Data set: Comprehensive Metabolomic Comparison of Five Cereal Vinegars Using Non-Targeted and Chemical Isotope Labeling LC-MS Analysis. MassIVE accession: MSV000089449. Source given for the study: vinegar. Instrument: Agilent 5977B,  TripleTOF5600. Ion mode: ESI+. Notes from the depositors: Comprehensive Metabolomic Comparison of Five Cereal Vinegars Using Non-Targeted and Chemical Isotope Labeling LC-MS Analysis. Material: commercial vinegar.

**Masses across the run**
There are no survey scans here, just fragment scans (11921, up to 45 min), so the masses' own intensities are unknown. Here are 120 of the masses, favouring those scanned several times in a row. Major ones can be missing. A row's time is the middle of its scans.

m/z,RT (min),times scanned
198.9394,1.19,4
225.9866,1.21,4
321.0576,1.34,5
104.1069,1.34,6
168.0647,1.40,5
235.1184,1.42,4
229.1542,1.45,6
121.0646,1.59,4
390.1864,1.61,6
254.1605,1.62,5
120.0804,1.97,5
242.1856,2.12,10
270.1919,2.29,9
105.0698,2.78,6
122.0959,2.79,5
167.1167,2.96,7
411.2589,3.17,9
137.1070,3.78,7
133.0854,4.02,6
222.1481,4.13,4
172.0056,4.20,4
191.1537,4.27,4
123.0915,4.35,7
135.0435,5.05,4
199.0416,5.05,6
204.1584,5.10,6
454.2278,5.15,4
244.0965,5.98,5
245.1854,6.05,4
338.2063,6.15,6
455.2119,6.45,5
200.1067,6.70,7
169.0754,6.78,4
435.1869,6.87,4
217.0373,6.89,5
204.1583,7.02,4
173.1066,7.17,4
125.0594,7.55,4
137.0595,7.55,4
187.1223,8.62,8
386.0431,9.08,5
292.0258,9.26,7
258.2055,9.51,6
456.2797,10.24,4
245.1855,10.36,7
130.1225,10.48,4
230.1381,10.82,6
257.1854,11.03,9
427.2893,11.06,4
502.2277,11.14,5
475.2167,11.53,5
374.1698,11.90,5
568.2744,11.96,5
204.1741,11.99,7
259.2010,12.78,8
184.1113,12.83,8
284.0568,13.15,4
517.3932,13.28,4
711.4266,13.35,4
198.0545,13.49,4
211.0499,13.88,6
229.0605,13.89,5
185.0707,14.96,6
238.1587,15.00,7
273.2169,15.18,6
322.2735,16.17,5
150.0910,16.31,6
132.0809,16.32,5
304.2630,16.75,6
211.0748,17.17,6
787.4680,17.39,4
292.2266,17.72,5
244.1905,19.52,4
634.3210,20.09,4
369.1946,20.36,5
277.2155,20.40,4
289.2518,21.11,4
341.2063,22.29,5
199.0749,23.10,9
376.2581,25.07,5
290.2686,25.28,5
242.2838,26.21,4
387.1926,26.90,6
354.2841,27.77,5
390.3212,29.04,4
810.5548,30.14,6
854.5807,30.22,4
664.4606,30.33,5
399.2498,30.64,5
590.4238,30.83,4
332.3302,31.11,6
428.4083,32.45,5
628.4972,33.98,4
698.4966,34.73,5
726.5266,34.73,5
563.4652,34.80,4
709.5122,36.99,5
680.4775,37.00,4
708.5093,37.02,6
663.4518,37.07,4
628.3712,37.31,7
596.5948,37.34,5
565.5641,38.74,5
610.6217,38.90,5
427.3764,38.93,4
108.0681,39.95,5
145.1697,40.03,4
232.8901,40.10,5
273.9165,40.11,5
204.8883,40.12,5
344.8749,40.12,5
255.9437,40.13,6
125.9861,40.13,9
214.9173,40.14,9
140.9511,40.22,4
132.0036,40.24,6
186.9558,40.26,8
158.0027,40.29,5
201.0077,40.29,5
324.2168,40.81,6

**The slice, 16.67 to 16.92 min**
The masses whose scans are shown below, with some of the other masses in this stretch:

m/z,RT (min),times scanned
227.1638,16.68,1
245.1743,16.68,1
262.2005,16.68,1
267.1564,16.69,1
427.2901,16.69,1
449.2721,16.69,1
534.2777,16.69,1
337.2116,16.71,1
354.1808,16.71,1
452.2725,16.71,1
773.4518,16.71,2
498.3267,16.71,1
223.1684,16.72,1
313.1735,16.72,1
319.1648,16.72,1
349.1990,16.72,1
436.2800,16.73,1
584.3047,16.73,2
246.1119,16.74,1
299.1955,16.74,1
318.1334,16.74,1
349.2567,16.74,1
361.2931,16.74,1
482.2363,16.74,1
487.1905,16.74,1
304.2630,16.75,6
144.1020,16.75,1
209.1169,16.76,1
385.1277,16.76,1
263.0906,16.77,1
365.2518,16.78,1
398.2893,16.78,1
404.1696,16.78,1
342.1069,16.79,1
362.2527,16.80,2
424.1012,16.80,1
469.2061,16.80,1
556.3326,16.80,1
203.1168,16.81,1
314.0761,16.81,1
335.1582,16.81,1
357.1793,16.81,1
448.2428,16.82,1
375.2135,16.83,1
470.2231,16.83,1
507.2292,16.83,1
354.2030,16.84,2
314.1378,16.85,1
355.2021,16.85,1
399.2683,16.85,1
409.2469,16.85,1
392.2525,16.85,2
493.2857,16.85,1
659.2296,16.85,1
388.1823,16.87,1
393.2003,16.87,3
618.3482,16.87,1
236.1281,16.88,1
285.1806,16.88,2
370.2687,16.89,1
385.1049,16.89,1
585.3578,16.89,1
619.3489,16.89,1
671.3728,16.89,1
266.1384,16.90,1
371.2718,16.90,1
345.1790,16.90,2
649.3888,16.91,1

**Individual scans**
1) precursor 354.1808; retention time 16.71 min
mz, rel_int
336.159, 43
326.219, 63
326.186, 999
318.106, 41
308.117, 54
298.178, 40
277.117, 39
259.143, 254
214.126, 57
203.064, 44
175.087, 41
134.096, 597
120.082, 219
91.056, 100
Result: Precursor loses CO to 326.186. Small ions: 120.082 C8H10N+.

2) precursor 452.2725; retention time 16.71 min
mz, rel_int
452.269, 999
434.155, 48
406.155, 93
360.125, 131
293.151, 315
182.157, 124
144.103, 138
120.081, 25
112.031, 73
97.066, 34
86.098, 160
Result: Small ions: 144.103 C7H14NO2+, 120.081 C8H10N+, 97.066 C6H9O+.

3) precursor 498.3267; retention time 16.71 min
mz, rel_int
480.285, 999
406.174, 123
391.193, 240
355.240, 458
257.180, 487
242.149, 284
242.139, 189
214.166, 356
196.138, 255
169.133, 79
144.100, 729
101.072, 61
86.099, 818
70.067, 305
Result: C24H44N5O6+; most likely C24H43N5O6 as [M+H]+. No structure assigned.

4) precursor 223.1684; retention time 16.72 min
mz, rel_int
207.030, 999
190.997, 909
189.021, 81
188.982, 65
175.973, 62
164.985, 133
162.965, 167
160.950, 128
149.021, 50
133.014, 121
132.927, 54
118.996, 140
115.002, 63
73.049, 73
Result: Best ion formula, uncertain: C14H23O2+. This spectrum alone may not be enough to confirm it. Much of the strong signal is not assigned to this ion.

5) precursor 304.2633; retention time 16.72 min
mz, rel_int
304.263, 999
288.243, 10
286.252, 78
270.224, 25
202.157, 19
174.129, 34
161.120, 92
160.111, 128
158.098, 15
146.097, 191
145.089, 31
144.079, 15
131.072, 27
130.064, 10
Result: C20H34NO+; most likely C20H33NO as [M+H]+. No structure assigned. (p = 0.88).
Peaks:
304.263 precursor
286.252 C20H32N+ loss of H2O
174.129 C12H16N+
161.120 C11H15N+•
160.111 C11H14N+
146.097 C10H12N+
145.089 C10H11N+•
131.072 C9H9N+•
130.064 C9H8N+

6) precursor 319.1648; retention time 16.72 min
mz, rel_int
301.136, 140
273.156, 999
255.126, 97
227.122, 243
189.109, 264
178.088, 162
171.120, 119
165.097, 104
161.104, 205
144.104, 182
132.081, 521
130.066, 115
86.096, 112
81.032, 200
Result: Small ions: 132.081 C9H10N+, 130.066 C9H8N+, 86.096 C5H12N+.

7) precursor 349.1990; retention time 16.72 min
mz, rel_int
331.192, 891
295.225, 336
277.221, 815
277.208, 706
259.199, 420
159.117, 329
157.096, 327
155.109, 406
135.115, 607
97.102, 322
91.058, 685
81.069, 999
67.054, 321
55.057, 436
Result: Small ions: 159.117 C12H15+, 97.102 C7H13+.

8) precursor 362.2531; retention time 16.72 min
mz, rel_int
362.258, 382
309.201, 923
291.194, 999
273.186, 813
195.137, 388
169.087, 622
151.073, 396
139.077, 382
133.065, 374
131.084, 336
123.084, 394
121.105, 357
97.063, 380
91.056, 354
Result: C18H36NO6+; most likely C18H32O6 as [M+NH4]+. No structure assigned.

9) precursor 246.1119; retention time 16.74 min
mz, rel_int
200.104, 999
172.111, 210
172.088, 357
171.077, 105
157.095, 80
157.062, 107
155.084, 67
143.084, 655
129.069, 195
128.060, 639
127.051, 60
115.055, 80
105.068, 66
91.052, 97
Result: Precursor loses C2H2O3 to 172.111. Small ions: 115.055 C9H7+.

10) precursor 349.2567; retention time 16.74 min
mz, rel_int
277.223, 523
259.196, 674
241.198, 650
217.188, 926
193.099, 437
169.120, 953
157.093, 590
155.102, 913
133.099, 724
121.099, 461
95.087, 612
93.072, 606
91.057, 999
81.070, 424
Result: Small ions: 95.087 C7H11+, 81.070 C6H9+.

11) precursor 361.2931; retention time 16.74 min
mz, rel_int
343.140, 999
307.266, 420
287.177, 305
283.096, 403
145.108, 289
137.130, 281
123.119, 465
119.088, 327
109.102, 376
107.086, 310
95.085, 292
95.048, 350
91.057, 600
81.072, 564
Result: Best ion formula, uncertain: C20H41O5+. Much of the strong signal is not assigned to this ion.

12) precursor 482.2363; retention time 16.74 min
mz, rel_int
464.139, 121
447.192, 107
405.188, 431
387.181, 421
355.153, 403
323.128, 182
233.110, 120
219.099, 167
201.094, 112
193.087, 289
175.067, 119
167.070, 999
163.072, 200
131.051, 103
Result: C24H36NO9+; most likely C24H32O9 as [M+NH4]+. No structure assigned. (p = 0.93).
Peaks:
405.188 C22H29O7+ loss of C2H7NO2
387.181 C22H27O6+
355.153 C21H23O5+
193.087 C11H13O3+
167.070 C9H11O3+
Possible structures for C24H32O9 [M+NH4]+ (probability):
17% COc1cc(CC(CO)C(COC(C)=O)Cc2cc(OC)c(O)c(OC)c2)cc(OC)c1O (in silico)
83% other

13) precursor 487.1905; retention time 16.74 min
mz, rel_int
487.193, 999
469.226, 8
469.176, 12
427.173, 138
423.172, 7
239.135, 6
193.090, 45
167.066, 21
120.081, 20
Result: Appears at about the same time as scan 12, and the two masses fit one molecule, C24H32O9, as [M+NH4]+ there and [M+Na]+ here. Without that clue: Ranked ion formulas (unconfirmed): C19H32N2NaO11+ 0.17. Precursor loses C2H4O2 to 427.173. Small ions: 120.081 C8H10N+.

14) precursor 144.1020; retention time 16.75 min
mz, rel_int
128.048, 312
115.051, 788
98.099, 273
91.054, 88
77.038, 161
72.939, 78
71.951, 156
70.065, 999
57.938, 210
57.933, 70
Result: Best ion formula, uncertain: C7H14NO2+.

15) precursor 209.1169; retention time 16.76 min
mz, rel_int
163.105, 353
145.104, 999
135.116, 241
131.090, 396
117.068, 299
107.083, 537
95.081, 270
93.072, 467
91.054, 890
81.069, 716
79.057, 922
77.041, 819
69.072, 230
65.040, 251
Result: C12H17O3+; most likely C12H16O3 as [M+H]+. No structure assigned. Much of the strong signal is not assigned to this ion.

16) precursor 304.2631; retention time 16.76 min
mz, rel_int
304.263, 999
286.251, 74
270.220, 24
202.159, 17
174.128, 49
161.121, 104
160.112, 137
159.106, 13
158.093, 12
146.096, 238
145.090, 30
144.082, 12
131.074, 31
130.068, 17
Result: C20H34NO+; most likely C20H33NO as [M+H]+. No structure assigned. (p = 0.88).
Peaks:
304.263 precursor
286.251 C20H32N+ loss of H2O
202.159 C14H20N+
174.128 C12H16N+
161.121 C11H15N+•
160.112 C11H14N+
146.096 C10H12N+
144.082 C10H10N+

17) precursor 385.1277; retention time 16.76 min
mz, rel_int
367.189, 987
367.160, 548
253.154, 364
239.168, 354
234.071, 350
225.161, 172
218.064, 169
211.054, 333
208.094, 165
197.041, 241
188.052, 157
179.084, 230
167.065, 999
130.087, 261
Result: Small ions: 130.087 C6H12NO2+.

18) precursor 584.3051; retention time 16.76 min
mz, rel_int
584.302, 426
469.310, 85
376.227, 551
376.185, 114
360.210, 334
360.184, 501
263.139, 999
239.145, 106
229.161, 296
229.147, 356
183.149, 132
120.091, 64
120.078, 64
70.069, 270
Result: C30H42N5O7+; most likely C30H41N5O7 as [M+H]+. No structure assigned. (p = 0.88). Class: Polypeptides. A better scan would help confirm this.
Peaks:
584.302 precursor
469.310 C28H41N2O4+
376.227 C25H30NO2+
360.210 C25H28O2+•
263.139 C14H19N2O3+
239.145 C17H19O+
229.147 C15H19NO+•
183.149 C10H19N2O+

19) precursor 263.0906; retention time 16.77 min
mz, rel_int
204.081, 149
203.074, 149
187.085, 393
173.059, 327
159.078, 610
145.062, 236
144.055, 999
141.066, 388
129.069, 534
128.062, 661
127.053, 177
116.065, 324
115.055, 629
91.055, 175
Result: Small ions: 115.055 C9H7+, 91.055 C7H7+.

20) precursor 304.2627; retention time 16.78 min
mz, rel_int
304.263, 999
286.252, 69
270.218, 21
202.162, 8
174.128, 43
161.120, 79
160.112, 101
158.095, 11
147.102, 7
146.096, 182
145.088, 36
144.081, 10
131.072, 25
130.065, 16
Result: C20H34NO+; most likely C20H33NO as [M+H]+. No structure assigned. (p = 0.88).
Peaks:
304.263 precursor
286.252 C20H32N+ loss of H2O
174.128 C12H16N+
161.120 C11H15N+•
160.112 C11H14N+
146.096 C10H12N+
145.088 C10H11N+•
144.081 C10H10N+
130.065 C9H8N+

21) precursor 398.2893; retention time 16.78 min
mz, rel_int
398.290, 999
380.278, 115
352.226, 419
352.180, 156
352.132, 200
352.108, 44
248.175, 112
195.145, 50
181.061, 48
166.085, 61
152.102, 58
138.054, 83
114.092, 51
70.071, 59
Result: Precursor loses H2O to 380.278.

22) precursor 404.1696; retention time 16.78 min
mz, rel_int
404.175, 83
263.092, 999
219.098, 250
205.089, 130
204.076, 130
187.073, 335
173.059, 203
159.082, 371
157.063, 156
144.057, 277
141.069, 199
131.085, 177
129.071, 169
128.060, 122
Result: Small ions: 129.071 C10H9+.

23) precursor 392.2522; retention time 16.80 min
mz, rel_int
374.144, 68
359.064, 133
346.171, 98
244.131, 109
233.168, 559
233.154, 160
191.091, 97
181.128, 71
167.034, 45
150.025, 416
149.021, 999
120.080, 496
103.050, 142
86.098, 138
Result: C21H34N3O4+; most likely C21H33N3O4 as [M+H]+. No structure assigned. (p = 0.93). Class: Polypeptides. A better scan would help confirm this.
Peaks:
244.131 C10H18N3O4+
233.154 C15H21O2+
167.034 C8H7O4+
120.080 C8H10N+
103.050 C3H7N2O2+
Possible structures for C21H33N3O4 [M+H]+ (probability):
4% Phe-Leu-Ile, CCC(C)C(NC(=O)C(CC(C)C)NC(=O)C(N)Cc1ccccc1)C(=O)O
4% Phe-Ile-Leu, CCC(C)C(NC(=O)C(N)Cc1ccccc1)C(=O)NC(CC(C)C)C(=O)O
3% Ile-Phe-Ile, CCC(C)C(N)C(=O)NC(Cc1ccccc1)C(=O)NC(C(=O)O)C(C)CC
3% Leu-Phe-Leu, CC(C)CC(N)C(=O)NC(Cc1ccccc1)C(=O)NC(CC(C)C)C(=O)O
86% other

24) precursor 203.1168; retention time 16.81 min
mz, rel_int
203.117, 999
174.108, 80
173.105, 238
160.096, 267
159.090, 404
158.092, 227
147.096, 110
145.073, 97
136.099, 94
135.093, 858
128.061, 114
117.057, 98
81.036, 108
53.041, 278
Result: Best ion formula, uncertain: C12H15N2O+. This spectrum alone may not be enough to confirm it.

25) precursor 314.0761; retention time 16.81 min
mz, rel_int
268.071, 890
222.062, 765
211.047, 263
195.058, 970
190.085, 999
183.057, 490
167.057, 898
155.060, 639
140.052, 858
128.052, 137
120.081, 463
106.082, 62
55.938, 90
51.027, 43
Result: Precursor loses CH2O2 to 268.071. Small ions: 120.081 C8H10N+.

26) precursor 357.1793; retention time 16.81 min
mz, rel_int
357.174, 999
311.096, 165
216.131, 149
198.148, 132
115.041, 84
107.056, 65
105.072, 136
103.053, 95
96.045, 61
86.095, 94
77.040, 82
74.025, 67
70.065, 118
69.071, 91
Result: Small ions: 96.045 C5H6NO+, 70.065 C4H8N+, 69.071 C5H9+.

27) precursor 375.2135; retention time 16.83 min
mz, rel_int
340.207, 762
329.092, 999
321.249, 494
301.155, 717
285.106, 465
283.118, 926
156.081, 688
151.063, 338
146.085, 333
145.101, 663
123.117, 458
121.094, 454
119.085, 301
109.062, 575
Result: Small ions: 156.081 C11H10N+, 145.101 C11H13+, 123.117 C9H15+, 119.085 C9H11+.

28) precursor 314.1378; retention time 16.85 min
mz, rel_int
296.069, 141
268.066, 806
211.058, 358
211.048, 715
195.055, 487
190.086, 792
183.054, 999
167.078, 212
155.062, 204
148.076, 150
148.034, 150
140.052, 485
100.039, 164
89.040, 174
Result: Best ion formula, uncertain: C18H20NO4+. Much of the strong signal is not assigned to this ion.

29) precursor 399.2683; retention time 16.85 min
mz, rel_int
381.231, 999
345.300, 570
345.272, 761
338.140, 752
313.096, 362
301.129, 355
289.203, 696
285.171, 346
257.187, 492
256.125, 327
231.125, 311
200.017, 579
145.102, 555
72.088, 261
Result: Small ions: 145.102 C11H13+.

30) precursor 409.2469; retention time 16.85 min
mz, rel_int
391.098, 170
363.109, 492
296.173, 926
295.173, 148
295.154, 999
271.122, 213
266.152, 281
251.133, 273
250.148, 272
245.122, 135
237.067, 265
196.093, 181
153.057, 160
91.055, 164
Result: Best ion formula, uncertain: C19H35N3NaO5+. The selected precursor is its M+1 isotope peak. (p = 0.54)

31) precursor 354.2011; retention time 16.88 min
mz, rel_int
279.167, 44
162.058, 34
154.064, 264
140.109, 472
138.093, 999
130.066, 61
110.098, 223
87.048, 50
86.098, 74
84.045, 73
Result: Small ions: 130.066 C9H8N+, 110.098 C7H12N+, 84.045 C4H6NO+.

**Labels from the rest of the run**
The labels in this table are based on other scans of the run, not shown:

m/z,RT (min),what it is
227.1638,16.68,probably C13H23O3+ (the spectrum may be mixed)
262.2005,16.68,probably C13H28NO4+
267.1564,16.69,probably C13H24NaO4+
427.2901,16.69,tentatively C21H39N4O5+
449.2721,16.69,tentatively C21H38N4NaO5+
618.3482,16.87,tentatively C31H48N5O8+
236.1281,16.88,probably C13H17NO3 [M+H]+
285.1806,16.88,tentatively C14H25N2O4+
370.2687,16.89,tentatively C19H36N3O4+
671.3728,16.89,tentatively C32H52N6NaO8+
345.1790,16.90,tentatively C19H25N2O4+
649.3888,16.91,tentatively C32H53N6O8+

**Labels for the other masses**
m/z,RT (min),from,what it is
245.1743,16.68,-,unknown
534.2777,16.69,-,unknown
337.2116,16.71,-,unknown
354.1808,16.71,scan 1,unknown
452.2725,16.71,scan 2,unknown
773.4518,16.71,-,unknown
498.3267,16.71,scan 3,probably C24H43N5O6 [M+H]+
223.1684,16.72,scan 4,tentatively C14H23O2+ (the spectrum may be mixed)
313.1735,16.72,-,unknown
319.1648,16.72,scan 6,unknown
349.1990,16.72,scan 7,unknown
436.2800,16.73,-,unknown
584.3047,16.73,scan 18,probably C30H41N5O7 [M+H]+
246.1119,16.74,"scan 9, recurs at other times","unknown (perhaps background, or a peak's tail)"
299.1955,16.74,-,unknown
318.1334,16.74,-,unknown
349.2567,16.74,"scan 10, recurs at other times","unknown (perhaps background, or a peak's tail)"
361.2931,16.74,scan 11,tentatively C20H41O5+ (the spectrum may be mixed)
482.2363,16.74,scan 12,probably C24H32O9 [M+NH4]+
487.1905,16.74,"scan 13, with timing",probably [M+Na]+ of the molecule that gives 482.2363 (C24H32O9)
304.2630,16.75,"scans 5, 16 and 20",probably C20H33NO [M+H]+
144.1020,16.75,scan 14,tentatively C7H14NO2+
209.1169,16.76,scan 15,probably C12H16O3 [M+H]+ (the spectrum may be mixed)
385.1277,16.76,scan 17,unknown
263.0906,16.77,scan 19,unknown
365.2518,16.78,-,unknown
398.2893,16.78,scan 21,unknown
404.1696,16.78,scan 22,unknown
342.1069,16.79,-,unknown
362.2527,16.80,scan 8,probably C18H32O6 [M+NH4]+
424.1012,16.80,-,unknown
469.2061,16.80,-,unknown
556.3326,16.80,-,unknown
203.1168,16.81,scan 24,tentatively C12H15N2O+
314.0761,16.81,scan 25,unknown
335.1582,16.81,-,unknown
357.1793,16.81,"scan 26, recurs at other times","unknown (perhaps background, or a peak's tail)"
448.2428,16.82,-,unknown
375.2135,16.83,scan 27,unknown
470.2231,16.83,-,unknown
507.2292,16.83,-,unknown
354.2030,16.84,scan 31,unknown
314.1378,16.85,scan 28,tentatively C18H20NO4+ (the spectrum may be mixed)
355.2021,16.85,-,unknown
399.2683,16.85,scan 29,unknown
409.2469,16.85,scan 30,perhaps an isotope peak of C19H35N3NaO5+
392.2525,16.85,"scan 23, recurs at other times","probably C21H33N3O4 [M+H]+ (perhaps background, or a peak's tail)"
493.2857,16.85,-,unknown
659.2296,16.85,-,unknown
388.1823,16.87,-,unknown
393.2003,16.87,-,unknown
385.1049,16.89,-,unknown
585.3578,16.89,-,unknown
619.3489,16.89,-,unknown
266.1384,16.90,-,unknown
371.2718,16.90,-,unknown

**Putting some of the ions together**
- At 16.74 min, 2 masses probably come from one molecule, C24H32O9: 482.2363 [M+NH4]+ and 487.1905 [M+Na]+.